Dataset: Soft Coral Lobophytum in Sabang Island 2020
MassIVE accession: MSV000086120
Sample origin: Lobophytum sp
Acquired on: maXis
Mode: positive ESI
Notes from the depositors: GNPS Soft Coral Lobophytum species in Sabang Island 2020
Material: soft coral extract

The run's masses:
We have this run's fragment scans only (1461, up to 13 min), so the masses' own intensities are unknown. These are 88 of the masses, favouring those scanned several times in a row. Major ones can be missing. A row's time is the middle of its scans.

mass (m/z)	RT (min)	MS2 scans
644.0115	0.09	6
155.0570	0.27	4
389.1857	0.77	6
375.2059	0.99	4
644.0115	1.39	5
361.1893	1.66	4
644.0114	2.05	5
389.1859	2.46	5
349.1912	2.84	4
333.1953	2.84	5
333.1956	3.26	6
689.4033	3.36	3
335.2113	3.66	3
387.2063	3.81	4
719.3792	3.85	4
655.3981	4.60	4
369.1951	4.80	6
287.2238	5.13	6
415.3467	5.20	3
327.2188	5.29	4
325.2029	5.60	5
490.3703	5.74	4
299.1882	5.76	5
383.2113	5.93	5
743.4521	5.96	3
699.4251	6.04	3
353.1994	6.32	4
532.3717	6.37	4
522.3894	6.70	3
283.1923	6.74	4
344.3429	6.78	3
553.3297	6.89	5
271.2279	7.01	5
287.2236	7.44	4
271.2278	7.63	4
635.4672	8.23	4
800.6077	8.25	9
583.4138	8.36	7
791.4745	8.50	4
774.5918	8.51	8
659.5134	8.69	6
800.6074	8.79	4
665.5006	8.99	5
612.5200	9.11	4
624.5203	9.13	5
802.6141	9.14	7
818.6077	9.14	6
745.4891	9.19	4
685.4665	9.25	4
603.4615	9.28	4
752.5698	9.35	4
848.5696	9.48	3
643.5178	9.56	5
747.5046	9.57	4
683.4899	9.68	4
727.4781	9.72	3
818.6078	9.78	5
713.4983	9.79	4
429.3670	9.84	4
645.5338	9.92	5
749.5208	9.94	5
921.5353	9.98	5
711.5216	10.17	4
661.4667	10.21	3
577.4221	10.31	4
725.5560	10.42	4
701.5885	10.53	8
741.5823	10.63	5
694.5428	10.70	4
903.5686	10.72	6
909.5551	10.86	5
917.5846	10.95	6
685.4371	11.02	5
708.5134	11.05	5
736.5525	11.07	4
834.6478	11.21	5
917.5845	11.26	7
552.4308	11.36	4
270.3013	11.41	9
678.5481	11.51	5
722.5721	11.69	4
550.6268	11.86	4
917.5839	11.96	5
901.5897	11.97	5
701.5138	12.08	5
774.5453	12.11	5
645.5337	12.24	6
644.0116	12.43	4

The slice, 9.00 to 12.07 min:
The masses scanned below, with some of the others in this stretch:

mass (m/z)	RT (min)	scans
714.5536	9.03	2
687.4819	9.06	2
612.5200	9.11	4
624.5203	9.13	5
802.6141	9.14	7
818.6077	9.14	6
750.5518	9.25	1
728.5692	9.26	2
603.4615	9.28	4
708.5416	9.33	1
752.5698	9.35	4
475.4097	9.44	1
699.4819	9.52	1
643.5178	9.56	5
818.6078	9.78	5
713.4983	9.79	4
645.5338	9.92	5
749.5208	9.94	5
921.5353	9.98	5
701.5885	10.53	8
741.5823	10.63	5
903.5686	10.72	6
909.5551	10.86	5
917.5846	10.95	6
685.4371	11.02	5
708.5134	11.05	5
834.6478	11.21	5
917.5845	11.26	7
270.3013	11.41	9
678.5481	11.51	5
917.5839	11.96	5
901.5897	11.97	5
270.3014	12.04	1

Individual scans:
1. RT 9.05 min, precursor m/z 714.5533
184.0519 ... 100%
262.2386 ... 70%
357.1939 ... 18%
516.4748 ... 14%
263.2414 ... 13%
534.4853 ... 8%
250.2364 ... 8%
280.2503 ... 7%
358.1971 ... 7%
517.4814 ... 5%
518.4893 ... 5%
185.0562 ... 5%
Likely the lipid HexCer 34:2;O3 (C40H75NO9, [M+H]+). Confidence 0.75.
Annotated peaks:
- 517.4814: C31H65O5+
- 357.1939: C21H27NO4+•
- 262.2386: C14H32NO3+
- 184.0519: C12H8O2+•

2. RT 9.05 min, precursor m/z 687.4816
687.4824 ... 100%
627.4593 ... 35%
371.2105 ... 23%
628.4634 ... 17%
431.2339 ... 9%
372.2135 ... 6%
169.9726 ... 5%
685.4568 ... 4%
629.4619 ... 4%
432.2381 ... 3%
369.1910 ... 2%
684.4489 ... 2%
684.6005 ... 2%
Tentative composition C39H68NaO8+.

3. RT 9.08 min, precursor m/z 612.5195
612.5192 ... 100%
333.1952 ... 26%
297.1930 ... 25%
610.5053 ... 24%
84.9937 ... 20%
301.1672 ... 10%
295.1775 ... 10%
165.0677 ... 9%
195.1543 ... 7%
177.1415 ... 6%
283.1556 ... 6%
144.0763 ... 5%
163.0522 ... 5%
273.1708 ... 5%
Fragments with one fitting formula: 144.0763 C5H10N3O2+. No formula scored well. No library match.

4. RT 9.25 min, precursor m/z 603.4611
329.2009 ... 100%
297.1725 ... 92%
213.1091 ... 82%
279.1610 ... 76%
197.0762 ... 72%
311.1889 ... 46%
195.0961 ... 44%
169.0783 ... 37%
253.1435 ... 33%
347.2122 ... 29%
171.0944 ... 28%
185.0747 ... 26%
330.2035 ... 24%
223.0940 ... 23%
No formula scored well. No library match.

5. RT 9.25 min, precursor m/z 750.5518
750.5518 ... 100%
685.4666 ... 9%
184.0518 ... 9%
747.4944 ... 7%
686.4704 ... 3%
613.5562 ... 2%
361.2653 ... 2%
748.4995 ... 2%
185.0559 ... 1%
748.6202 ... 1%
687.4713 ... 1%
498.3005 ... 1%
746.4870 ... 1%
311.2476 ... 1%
Tentative composition C41H77NNaO9+. Another ion of the same compound would help confirm this.

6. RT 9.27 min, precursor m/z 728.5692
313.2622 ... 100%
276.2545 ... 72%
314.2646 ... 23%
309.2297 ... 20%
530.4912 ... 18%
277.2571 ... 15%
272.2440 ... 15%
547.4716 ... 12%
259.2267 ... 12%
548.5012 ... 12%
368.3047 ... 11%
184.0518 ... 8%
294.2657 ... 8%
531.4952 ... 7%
Tentative composition C41H78NO9+.

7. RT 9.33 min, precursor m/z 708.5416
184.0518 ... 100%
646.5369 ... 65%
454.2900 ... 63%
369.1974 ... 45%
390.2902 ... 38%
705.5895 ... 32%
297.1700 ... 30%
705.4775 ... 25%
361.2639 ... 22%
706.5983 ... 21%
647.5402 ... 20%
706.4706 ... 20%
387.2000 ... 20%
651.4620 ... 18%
No formula scored well. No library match.

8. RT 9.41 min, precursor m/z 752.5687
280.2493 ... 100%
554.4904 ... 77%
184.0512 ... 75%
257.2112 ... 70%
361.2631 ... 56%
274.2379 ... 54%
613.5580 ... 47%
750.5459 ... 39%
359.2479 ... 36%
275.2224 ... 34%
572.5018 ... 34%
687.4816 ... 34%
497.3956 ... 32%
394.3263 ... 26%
Tentative composition C43H78NO9+.

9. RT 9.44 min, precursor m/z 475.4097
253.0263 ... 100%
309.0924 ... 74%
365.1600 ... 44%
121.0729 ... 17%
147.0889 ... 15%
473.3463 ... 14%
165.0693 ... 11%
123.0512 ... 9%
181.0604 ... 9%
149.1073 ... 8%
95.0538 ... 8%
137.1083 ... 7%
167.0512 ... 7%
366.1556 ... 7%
Fragments with one fitting formula: 149.1073 C9H13N2+. No formula scored well. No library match.

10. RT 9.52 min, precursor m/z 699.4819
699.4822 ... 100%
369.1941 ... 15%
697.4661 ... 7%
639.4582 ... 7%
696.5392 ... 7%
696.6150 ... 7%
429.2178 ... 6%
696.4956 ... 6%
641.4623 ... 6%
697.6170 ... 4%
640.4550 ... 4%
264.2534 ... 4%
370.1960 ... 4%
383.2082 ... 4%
Precursor loses C2H4O2 to 639.4582. No formula scored well. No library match.

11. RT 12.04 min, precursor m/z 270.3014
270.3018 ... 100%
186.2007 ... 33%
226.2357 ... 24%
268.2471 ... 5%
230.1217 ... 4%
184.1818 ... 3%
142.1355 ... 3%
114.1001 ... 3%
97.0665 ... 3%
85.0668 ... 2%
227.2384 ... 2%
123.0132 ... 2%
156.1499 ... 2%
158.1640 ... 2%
No formula scored well. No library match.

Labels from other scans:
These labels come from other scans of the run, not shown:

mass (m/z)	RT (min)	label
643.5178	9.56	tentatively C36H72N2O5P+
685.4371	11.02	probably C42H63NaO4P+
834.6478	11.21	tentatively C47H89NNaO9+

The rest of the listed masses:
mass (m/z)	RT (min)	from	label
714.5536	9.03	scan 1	likely HexCer 34:2;O3, C40H75NO9 [M+H]+
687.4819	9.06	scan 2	tentatively C39H68NaO8+
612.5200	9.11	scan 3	unknown
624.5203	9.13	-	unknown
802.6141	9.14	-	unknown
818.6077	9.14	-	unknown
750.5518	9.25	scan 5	tentatively C41H77NNaO9+
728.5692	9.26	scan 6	tentatively C41H78NO9+
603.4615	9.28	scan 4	unknown
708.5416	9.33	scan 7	unknown
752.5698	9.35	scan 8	tentatively C43H78NO9+
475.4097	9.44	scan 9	unknown
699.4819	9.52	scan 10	unknown
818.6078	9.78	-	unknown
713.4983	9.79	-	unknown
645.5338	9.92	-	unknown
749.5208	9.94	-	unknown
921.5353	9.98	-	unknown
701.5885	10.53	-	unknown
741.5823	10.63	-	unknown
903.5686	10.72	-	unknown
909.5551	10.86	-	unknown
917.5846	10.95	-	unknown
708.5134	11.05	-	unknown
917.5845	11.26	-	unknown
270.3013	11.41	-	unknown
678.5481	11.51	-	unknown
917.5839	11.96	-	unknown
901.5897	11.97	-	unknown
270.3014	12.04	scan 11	unknown